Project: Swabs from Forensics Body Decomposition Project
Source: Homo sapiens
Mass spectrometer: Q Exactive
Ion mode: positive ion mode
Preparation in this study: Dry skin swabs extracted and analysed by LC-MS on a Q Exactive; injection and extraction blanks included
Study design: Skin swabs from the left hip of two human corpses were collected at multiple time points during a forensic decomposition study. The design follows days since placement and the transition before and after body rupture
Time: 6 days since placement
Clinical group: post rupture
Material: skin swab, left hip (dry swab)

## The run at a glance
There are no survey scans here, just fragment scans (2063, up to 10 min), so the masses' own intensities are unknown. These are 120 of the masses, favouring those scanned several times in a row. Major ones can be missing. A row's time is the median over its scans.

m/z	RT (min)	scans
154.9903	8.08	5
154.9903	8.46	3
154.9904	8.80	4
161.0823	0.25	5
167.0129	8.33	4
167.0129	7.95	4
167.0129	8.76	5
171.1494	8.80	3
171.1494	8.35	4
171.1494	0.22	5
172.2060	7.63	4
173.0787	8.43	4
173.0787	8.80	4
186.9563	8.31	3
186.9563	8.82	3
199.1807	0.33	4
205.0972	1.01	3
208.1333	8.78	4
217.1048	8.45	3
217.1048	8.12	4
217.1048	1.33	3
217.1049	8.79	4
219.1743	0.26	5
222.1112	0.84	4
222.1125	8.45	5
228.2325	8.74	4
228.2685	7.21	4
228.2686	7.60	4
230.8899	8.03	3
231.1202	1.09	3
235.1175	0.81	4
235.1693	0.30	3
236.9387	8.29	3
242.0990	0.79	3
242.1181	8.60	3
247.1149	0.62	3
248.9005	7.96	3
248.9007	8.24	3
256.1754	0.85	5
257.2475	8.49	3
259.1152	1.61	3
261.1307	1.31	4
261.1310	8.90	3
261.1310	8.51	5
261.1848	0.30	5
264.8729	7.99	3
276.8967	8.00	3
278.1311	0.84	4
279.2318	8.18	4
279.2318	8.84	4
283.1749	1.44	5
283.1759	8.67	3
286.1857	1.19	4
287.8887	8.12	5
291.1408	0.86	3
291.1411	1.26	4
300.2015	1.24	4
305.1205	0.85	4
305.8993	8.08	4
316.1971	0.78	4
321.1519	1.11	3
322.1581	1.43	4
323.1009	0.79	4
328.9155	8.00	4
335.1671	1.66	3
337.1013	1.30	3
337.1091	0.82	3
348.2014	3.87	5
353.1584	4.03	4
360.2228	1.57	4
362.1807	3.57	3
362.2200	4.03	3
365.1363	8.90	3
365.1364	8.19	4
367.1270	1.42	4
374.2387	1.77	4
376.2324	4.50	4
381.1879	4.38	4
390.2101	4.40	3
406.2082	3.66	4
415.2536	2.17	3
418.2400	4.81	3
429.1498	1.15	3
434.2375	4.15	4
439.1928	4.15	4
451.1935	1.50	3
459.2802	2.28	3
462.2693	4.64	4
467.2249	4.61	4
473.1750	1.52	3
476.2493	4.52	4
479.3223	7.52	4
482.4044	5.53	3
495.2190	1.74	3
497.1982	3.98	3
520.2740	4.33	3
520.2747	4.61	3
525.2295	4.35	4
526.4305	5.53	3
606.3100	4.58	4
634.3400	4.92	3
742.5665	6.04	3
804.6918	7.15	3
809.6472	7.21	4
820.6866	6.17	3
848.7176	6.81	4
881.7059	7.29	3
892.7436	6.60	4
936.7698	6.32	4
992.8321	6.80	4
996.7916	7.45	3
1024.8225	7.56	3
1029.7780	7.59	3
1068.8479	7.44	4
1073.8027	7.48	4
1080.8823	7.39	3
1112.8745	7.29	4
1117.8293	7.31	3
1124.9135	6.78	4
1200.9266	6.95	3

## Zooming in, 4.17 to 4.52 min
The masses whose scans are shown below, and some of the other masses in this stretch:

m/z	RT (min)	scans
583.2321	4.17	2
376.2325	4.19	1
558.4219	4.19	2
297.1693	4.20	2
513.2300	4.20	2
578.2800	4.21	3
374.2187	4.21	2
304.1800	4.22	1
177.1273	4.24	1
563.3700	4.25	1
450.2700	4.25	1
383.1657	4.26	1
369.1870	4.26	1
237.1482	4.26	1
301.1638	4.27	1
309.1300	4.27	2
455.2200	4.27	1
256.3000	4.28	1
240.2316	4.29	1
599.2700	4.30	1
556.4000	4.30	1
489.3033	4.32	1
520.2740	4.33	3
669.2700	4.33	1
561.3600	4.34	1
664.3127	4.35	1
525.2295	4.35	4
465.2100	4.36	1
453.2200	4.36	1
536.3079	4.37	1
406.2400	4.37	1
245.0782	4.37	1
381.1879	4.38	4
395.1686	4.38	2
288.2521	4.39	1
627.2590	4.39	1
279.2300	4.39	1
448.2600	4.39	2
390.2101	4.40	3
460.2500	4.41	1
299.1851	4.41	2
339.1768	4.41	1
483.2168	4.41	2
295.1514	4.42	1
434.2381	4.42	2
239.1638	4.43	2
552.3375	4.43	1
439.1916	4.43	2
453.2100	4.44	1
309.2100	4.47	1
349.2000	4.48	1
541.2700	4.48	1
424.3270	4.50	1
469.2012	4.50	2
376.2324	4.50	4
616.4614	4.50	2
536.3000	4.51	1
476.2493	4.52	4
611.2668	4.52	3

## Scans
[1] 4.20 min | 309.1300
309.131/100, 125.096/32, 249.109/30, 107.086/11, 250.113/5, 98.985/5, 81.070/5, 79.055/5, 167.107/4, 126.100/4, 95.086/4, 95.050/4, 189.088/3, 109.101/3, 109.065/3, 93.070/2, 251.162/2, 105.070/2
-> Ion C14H22NaO6+, likely [M+Na]+ of C14H22O6; structure open. This ion alone may not settle the call. (p = 0.78).
Annotated peaks: 309.131: C14H22NaO6+ (precursor); 249.109: C12H18NaO4+ loss of C2H4O2; 189.088: C10H14NaO2+ loss of C4H8O4; 167.107: C10H15O2+ loss of C4H7NaO4; 125.096: C8H13O+ loss of C6H9NaO5; 109.101: C8H13+; 109.065: C7H9O+; 107.086: C8H11+; 105.070: C8H9+; 95.086: C7H11+; 95.050: C6H7O+; 93.070: C7H9+; 81.070: C6H9+; 79.055: C6H7+

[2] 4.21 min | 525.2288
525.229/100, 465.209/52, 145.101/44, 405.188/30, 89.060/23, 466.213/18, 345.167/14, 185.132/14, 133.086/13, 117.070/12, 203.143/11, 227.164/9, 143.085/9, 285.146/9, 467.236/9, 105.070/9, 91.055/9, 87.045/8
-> Ion C24H38NaO11+, likely [M+Na]+ of C24H38O11; structure open. (p = 0.76).
Annotated peaks: 525.229: C24H38NaO11+ (precursor); 465.209: C22H34NaO9+ loss of C2H4O2; 345.167: C18H26NaO5+ loss of C6H12O6; 285.146: C16H22NaO3+; 145.101: C11H13+; 143.085: C11H11+; 117.070: C9H9+; 105.070: C8H9+; 91.055: C7H7+; 89.060: C4H9O2+; 87.045: C4H7O2+

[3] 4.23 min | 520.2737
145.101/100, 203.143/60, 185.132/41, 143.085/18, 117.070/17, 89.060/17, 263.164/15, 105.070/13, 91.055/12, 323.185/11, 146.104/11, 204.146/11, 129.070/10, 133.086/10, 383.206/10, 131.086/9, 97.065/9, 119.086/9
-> Appears at about the same time as scan 2, and together they fit one molecule, C24H38O11, as [M+Na]+ there and [M+NH4]+ here. The ion is then C24H42NO11+.
Annotated peaks: 383.206: C20H31O7+ loss of C4H11NO4; 323.185: C18H27O5+ loss of C6H15NO6; 263.164: C16H23O3+; 203.143: C14H19O+; 185.132: C14H17+; 145.101: C11H13+; 143.085: C11H11+; 131.086: C10H11+; 129.070: C10H9+; 119.086: C9H11+; 117.070: C9H9+; 105.070: C8H9+; 97.065: C6H9O+; 91.055: C7H7+; 89.060: C4H9O2+

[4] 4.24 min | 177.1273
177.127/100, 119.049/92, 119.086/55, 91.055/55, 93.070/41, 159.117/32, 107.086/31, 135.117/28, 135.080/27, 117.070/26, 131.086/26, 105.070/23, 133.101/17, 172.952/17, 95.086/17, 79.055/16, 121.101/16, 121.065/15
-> Composition C12H17O+; not identified further. (p = 1.00).
Annotated peaks: 177.127: C12H17O+ (precursor); 159.117: C12H15+ loss of H2O; 135.117: C10H15+ loss of C2H2O; 135.080: C9H11O+ loss of C3H6; 131.086: C10H11+ loss of C2H6O; 121.101: C9H13+ loss of C3H4O; 121.065: C8H9O+ loss of C4H8; 119.086: C9H11+ loss of C3H6O; 119.049: C8H7O+ loss of C4H10; 117.070: C9H9+ loss of C3H8O; 107.086: C8H11+ loss of C4H6O; 105.070: C8H9+ loss of C4H8O; 95.086: C7H11+ loss of C5H6O; 93.070: C7H9+ loss of C5H8O; 91.055: C7H7+ loss of C5H10O; 79.055: C6H7+ loss of C6H10O

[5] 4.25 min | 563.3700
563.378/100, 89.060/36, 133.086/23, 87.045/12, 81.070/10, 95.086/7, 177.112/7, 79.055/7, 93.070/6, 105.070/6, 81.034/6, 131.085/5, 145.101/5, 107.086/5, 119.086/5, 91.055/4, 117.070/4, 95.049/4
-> [M+Na]+ of C27H56O10; best candidate, uncertain: PPG (9), CC(O)COC(C)COC(C)COC(C)COC(C)COC(C)COC(C)COC(C)COC(C)CO. This ion alone may not settle the call. (p = 0.56).
Annotated peaks: 563.378: C27H56NaO10+ (precursor); 145.101: C11H13+; 131.085: C10H11+; 119.086: C9H11+; 117.070: C9H9+; 107.086: C8H11+; 105.070: C8H9+; 95.086: C7H11+; 95.049: C6H7O+; 93.070: C7H9+; 91.055: C7H7+; 89.060: C4H9O2+; 87.045: C4H7O2+; 81.070: C6H9+; 81.034: C5H5O+; 79.055: C6H7+

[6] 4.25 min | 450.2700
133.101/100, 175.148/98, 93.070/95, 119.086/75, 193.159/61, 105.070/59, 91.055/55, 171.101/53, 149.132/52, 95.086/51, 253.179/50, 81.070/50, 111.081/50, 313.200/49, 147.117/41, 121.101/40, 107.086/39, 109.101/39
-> Ion C21H40NO9+, likely [M+NH4]+ of C21H36O9; structure open. (p = 0.95). Likely class: Carboxylic acids and derivatives.
Annotated peaks: 313.200: C17H29O5+ loss of C4H11NO4; 253.179: C15H25O3+ loss of C6H15NO6; 193.159: C13H21O+; 175.148: C13H19+; 171.101: C9H15O3+; 149.132: C11H17+; 147.117: C11H15+; 121.101: C9H13+; 119.086: C9H11+; 111.081: C7H11O+; 109.101: C8H13+; 107.086: C8H11+; 105.070: C8H9+; 95.086: C7H11+; 93.070: C7H9+; 91.055: C7H7+; 81.070: C6H9+

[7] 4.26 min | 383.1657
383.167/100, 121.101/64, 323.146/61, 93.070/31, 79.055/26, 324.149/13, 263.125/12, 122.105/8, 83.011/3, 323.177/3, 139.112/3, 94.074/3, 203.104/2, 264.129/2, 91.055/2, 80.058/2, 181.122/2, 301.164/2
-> Ion C17H28NaO8+, likely [M+Na]+ of C17H28O8; structure open. (p = 0.95).
Annotated peaks: 383.167: C17H28NaO8+ (precursor); 323.146: C15H24NaO6+ loss of C2H4O2; 263.125: C13H20NaO4+ loss of C4H8O4; 139.112: C9H15O+; 121.101: C9H13+; 93.070: C7H9+; 83.011: C2H4NaO2+; 79.055: C6H7+
Structure candidates for C17H28O8 [M+Na]+, most likely first: 4,6,8-triacetyloxynonan-2-yl acetate, CC(=O)OC(C)CC(CC(CC(C)OC(C)=O)OC(C)=O)OC(C)=O 0.06; [(2R,3R,4R,5S)-3,4,5-triacetyloxynonan-2-yl] acetate, CCCCC(OC(C)=O)C(OC(C)=O)C(OC(C)=O)C(C)OC(C)=O 0.04; other 0.90

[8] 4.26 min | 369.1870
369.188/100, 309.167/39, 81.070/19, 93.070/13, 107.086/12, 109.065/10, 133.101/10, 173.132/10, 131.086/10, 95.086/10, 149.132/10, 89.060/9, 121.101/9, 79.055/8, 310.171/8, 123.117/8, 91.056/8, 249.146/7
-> Mass differences fit C2H4O2 to 309.167. Low-mass fragments fit 89.060 C4H9O2+, 81.070 C6H9+, 79.055 C6H7+. Ranked ion formulas (unconfirmed): C14H29N2O9+ 0.17. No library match.

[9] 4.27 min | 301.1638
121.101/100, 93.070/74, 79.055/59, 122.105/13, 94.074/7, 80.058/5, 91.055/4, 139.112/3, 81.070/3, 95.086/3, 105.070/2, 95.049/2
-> Ion C15H25O6+, likely [M+H]+ of C15H24O6; structure open. (p = 0.90).
Annotated peaks: 121.101: C9H13+ loss of C6H12O6; 93.070: C7H9+; 79.055: C6H7+

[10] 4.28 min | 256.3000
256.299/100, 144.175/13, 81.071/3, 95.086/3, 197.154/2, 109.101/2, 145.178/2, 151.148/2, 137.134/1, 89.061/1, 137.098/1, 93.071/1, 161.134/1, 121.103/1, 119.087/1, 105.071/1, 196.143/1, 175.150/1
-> Composition C17H38N+; not identified further.

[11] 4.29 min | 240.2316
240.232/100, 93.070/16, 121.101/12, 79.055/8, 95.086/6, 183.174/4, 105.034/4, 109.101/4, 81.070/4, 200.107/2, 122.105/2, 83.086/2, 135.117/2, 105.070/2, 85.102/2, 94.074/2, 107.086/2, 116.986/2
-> Best ion formula, uncertain: C15H30NO+. (p = 0.61).
Annotated peaks: 240.232: C15H30NO+ (precursor); 183.174: C12H23O+ loss of C3H7N; 121.101: C9H13+; 109.101: C8H13+ loss of C7H17NO; 107.086: C8H11+; 105.070: C8H9+; 95.086: C7H11+ loss of C8H19NO; 93.070: C7H9+; 85.102: C6H13+ loss of C9H17NO; 83.086: C6H11+ loss of C9H19NO; 81.070: C6H9+ loss of C9H21NO; 79.055: C6H7+

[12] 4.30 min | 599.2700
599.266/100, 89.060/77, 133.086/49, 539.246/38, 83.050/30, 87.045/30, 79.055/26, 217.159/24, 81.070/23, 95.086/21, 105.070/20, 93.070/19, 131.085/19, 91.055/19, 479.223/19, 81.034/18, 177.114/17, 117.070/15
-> Best ion formula, uncertain: C27H44NaO13+. This ion alone may not settle the call. (p = 0.70).
Annotated peaks: 599.266: C27H44NaO13+ (precursor); 539.246: C25H40NaO11+ loss of C2H4O2; 131.085: C10H11+; 117.070: C9H9+; 105.070: C8H9+; 95.086: C7H11+; 93.070: C7H9+; 91.055: C7H7+; 89.060: C4H9O2+; 87.045: C4H7O2+; 83.050: C5H7O+; 81.070: C6H9+; 81.034: C5H5O+; 79.055: C6H7+

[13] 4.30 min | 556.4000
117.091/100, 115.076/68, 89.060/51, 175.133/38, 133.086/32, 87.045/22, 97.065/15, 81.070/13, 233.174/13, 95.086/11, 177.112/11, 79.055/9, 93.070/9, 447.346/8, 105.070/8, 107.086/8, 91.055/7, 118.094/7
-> Ion C27H58NO10+, likely [M+NH4]+ of C27H54O10; structure open. This scan alone may not settle the call. (p = 0.90).
Annotated peaks: 233.174: C12H25O4+; 175.133: C9H19O3+; 117.091: C6H13O2+; 115.076: C6H11O2+; 107.086: C8H11+; 105.070: C8H9+; 97.065: C6H9O+; 95.086: C7H11+; 93.070: C7H9+; 91.055: C7H7+; 89.060: C4H9O2+; 87.045: C4H7O2+; 81.070: C6H9+; 79.055: C6H7+

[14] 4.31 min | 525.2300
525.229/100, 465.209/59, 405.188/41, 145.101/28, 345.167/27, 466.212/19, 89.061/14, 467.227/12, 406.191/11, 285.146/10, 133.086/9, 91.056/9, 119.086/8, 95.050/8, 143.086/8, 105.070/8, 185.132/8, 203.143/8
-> Ion C24H38NaO11+, likely [M+Na]+ of C24H38O11; structure open. (p = 0.76).
Annotated peaks: 525.229: C24H38NaO11+ (precursor); 465.209: C22H34NaO9+ loss of C2H4O2; 345.167: C18H26NaO5+ loss of C6H12O6; 285.146: C16H22NaO3+; 145.101: C11H13+; 143.086: C11H11+; 119.086: C9H11+; 105.070: C8H9+; 95.050: C6H7O+; 91.056: C7H7+; 89.061: C4H9O2+

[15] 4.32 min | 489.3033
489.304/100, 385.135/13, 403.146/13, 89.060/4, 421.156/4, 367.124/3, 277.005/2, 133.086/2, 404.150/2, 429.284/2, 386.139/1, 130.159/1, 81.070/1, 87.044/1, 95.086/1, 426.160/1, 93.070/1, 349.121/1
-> Best ion formula, uncertain: C25H45O9+. The call may need more than this one scan.

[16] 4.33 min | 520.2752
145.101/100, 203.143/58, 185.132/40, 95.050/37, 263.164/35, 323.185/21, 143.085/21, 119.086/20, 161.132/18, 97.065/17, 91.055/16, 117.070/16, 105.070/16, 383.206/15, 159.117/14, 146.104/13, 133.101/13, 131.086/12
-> Elutes with scan 2, and together they fit one molecule, C24H38O11, as [M+Na]+ there and [M+NH4]+ here. So this ion is probably C24H42NO11+.
Annotated peaks: 383.206: C20H31O7+ loss of C4H11NO4; 323.185: C18H27O5+ loss of C6H15NO6; 263.164: C16H23O3+; 203.143: C14H19O+; 185.132: C14H17+; 161.132: C12H17+; 159.117: C12H15+; 145.101: C11H13+; 143.085: C11H11+; 131.086: C10H11+; 119.086: C9H11+; 117.070: C9H9+; 105.070: C8H9+; 97.065: C6H9O+; 95.050: C6H7O+; 91.055: C7H7+

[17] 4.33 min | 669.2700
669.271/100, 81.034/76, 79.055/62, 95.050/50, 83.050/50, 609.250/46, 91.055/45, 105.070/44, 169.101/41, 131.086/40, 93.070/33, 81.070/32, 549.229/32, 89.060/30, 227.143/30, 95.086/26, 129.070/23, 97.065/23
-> Ion C30H46NaO15+, likely [M+Na]+ of C30H46O15; structure open. This ion alone may not settle the call. (p = 0.85).
Annotated peaks: 669.271: C30H46NaO15+ (precursor); 609.250: C28H42NaO13+ loss of C2H4O2; 131.086: C10H11+; 129.070: C10H9+; 105.070: C8H9+; 97.065: C6H9O+; 95.086: C7H11+; 95.050: C6H7O+; 93.070: C7H9+; 91.055: C7H7+; 89.060: C4H9O2+; 83.050: C5H7O+; 81.070: C6H9+; 81.034: C5H5O+; 79.055: C6H7+

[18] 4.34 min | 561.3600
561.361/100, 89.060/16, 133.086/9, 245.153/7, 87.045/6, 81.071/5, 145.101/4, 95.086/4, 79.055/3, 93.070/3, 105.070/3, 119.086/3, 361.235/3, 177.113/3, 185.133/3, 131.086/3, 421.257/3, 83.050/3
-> Best ion formula, uncertain: C27H54NaO10+. This ion alone may not settle the call. (p = 0.66).
Annotated peaks: 561.361: C27H54NaO10+ (precursor); 185.133: C14H17+; 145.101: C11H13+; 131.086: C10H11+; 119.086: C9H11+; 105.070: C8H9+; 95.086: C7H11+; 93.070: C7H9+; 89.060: C4H9O2+; 87.045: C4H7O2+; 83.050: C5H7O+; 81.071: C6H9+; 79.055: C6H7+

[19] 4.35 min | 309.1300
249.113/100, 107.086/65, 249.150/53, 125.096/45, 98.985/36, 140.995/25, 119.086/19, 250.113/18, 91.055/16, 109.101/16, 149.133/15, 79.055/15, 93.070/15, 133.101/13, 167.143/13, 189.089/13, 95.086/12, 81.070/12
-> Low-mass fragments fit 81.070 C6H9+, 79.055 C6H7+. Formula: undetermined. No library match.

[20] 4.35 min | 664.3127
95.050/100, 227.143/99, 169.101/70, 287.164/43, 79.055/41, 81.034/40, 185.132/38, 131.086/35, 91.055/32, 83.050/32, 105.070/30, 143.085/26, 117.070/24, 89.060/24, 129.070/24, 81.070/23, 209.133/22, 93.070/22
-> Appears at about the same time as scan 17, and the two masses fit one molecule, C30H46O15, as [M+Na]+ there and [M+NH4]+ here. That would make the ion C30H50NO15+.
Annotated peaks: 287.164: C18H23O3+; 227.143: C16H19O+; 209.133: C16H17+; 185.132: C14H17+; 169.101: C13H13+; 143.085: C11H11+; 131.086: C10H11+; 129.070: C10H9+; 117.070: C9H9+; 105.070: C8H9+; 95.050: C6H7O+; 93.070: C7H9+; 91.055: C7H7+; 89.060: C4H9O2+; 83.050: C5H7O+; 81.070: C6H9+; 81.034: C5H5O+; 79.055: C6H7+

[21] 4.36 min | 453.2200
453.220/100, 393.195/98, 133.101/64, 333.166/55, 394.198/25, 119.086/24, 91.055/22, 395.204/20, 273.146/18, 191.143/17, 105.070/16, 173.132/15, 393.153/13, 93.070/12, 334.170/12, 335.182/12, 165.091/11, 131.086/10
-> Formula: undetermined. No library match.

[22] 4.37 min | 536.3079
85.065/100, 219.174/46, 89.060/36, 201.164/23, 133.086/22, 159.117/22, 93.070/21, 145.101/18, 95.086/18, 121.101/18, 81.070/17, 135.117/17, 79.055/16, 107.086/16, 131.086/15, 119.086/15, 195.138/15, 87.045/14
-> Best ion formula, uncertain: C25H46NO11+. This scan alone may not settle the call. (p = 0.69).
Annotated peaks: 219.174: C15H23O+; 201.164: C15H21+; 195.138: C12H19O2+; 159.117: C12H15+; 145.101: C11H13+; 135.117: C10H15+; 131.086: C10H11+; 121.101: C9H13+; 119.086: C9H11+; 107.086: C8H11+; 95.086: C7H11+; 93.070: C7H9+; 89.060: C4H9O2+; 87.045: C4H7O2+; 85.065: C5H9O+; 81.070: C6H9+; 79.055: C6H7+

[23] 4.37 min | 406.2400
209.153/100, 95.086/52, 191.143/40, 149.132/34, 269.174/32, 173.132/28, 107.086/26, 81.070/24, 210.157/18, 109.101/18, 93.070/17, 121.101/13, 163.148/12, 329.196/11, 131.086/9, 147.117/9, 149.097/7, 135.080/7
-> Best ion formula, uncertain: C19H36NO8+. This ion alone may not settle the call. (p = 0.62).
Annotated peaks: 329.196: C17H29O6+ loss of C2H7NO2; 269.174: C15H25O4+ loss of C4H11NO4; 209.153: C13H21O2+ loss of C6H15NO6; 191.143: C13H19O+; 173.132: C13H17+; 163.148: C12H19+; 149.132: C11H17+; 149.097: C10H13O+; 147.117: C11H15+; 135.080: C9H11O+; 131.086: C10H11+; 121.101: C9H13+; 109.101: C8H13+; 107.086: C8H11+; 95.086: C7H11+; 93.070: C7H9+; 81.070: C6H9+

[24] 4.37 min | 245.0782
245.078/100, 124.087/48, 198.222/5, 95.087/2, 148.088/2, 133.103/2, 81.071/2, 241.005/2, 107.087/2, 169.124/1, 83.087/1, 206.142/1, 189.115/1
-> Best ion formula, uncertain: C12H14NaO4+. This scan alone may not settle the call.

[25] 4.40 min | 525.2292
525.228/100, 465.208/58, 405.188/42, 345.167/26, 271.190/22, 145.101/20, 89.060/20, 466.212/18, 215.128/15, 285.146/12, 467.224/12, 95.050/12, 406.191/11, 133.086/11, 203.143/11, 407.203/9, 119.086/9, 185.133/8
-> Ion C24H38NaO11+, likely [M+Na]+ of C24H38O11; structure open. (p = 0.75).
Annotated peaks: 525.228: C24H38NaO11+ (precursor); 465.208: C22H34NaO9+ loss of C2H4O2; 345.167: C18H26NaO5+ loss of C6H12O6; 185.133: C14H17+; 145.101: C11H13+; 119.086: C9H11+; 95.050: C6H7O+; 89.060: C4H9O2+

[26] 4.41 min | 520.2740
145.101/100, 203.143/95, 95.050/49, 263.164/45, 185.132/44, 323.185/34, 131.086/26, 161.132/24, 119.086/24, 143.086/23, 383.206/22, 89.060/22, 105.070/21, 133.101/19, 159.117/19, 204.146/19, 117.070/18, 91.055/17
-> Elutes with scan 2, and the two masses fit one molecule, C24H38O11, as [M+Na]+ there and [M+NH4]+ here. So this ion is probably C24H42NO11+.
Annotated peaks: 383.206: C20H31O7+ loss of C4H11NO4; 323.185: C18H27O5+ loss of C6H15NO6; 263.164: C16H23O3+; 203.143: C14H19O+; 185.132: C14H17+; 161.132: C12H17+; 159.117: C12H15+; 145.101: C11H13+; 143.086: C11H11+; 131.086: C10H11+; 119.086: C9H11+; 117.070: C9H9+; 105.070: C8H9+; 95.050: C6H7O+; 91.055: C7H7+; 89.060: C4H9O2+

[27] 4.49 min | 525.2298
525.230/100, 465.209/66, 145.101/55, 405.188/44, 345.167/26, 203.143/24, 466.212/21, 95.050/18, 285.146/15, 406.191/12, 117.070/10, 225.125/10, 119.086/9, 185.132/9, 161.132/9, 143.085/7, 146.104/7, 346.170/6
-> Ion C24H38NaO11+, likely [M+Na]+ of C24H38O11; structure open. (p = 0.76).
Annotated peaks: 525.230: C24H38NaO11+ (precursor); 465.209: C22H34NaO9+ loss of C2H4O2; 345.167: C18H26NaO5+ loss of C6H12O6; 285.146: C16H22NaO3+; 225.125: C14H18NaO+; 161.132: C12H17+; 145.101: C11H13+; 143.085: C11H11+; 119.086: C9H11+; 117.070: C9H9+; 95.050: C6H7O+

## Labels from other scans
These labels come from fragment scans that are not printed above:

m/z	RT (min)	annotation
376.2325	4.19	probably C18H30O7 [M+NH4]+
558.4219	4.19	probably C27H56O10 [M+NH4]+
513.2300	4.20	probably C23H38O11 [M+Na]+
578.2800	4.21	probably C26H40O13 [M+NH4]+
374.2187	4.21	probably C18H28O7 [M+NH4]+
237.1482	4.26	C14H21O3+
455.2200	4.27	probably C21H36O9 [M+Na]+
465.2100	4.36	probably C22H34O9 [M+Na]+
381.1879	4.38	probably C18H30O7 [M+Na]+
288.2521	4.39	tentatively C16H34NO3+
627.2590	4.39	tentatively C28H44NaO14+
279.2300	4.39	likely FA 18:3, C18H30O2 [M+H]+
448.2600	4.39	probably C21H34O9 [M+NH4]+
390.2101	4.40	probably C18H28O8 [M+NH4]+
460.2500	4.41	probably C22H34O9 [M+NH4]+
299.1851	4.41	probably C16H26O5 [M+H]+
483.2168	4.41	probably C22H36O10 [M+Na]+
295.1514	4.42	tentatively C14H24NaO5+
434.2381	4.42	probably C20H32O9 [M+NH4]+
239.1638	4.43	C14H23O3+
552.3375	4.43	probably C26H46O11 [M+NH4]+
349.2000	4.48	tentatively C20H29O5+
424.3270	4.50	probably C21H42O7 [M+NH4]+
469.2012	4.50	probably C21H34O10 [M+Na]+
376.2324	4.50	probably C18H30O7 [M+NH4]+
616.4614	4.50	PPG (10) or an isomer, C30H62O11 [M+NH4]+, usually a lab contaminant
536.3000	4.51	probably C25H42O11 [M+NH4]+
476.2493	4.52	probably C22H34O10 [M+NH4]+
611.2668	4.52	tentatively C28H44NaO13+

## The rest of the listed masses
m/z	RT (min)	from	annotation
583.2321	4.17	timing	probably [M+Na]+ of the molecule that gives 578.2800 (C26H40O13)
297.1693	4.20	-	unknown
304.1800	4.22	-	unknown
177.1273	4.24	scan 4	C12H17O+
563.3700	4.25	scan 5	tentatively PPG (9), C27H56O10 [M+Na]+, usually a lab contaminant
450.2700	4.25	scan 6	probably C21H36O9 [M+NH4]+
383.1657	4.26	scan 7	probably C17H28O8 [M+Na]+
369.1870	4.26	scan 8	unknown
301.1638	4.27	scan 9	probably C15H24O6 [M+H]+
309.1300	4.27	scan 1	probably C14H22O6 [M+Na]+
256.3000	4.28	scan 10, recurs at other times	probably C17H38N+ (perhaps background, or a peak's tail)
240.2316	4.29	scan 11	tentatively C15H30NO+
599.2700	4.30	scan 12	tentatively C27H44NaO13+
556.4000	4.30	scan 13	probably C27H54O10 [M+NH4]+
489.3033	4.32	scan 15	tentatively C25H45O9+
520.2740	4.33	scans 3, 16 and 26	probably C24H38O11 [M+NH4]+
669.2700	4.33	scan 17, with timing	probably [M+Na]+ of the molecule that gives 664.3127 (C30H46O15)
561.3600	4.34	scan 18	tentatively C27H54NaO10+
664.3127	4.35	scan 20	probably C30H46O15 [M+NH4]+
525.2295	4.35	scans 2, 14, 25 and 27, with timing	probably [M+Na]+ of the molecule that gives 520.2740 (C24H38O11)
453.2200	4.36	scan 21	unknown
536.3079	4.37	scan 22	tentatively C25H46NO11+
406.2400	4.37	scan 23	tentatively C19H36NO8+
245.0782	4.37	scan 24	tentatively C12H14NaO4+
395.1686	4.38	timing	probably [M+Na]+ of the molecule that gives 390.2101 (C18H28O8)
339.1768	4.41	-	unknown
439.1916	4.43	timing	probably [M+Na]+ of the molecule that gives 434.2381 (C20H32O9)
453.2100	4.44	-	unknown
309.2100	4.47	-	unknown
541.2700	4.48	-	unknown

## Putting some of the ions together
- At 4.21 min, 2 masses probably come from one molecule, C26H40O13: 578.2800 [M+NH4]+ and 583.2321 [M+Na]+.
- At 4.33 min, 2 masses probably come from one molecule, C24H38O11: 520.2740 [M+NH4]+ and 525.2295 [M+Na]+.
- At 4.35 min, 2 masses probably come from one molecule, C30H46O15: 664.3127 [M+NH4]+ and 669.2700 [M+Na]+.
- At 4.40 min, 2 masses probably come from one molecule, C18H28O8: 390.2101 [M+NH4]+ and 395.1686 [M+Na]+.
- At 4.42 min, 2 masses probably come from one molecule, C20H32O9: 434.2381 [M+NH4]+ and 439.1916 [M+Na]+.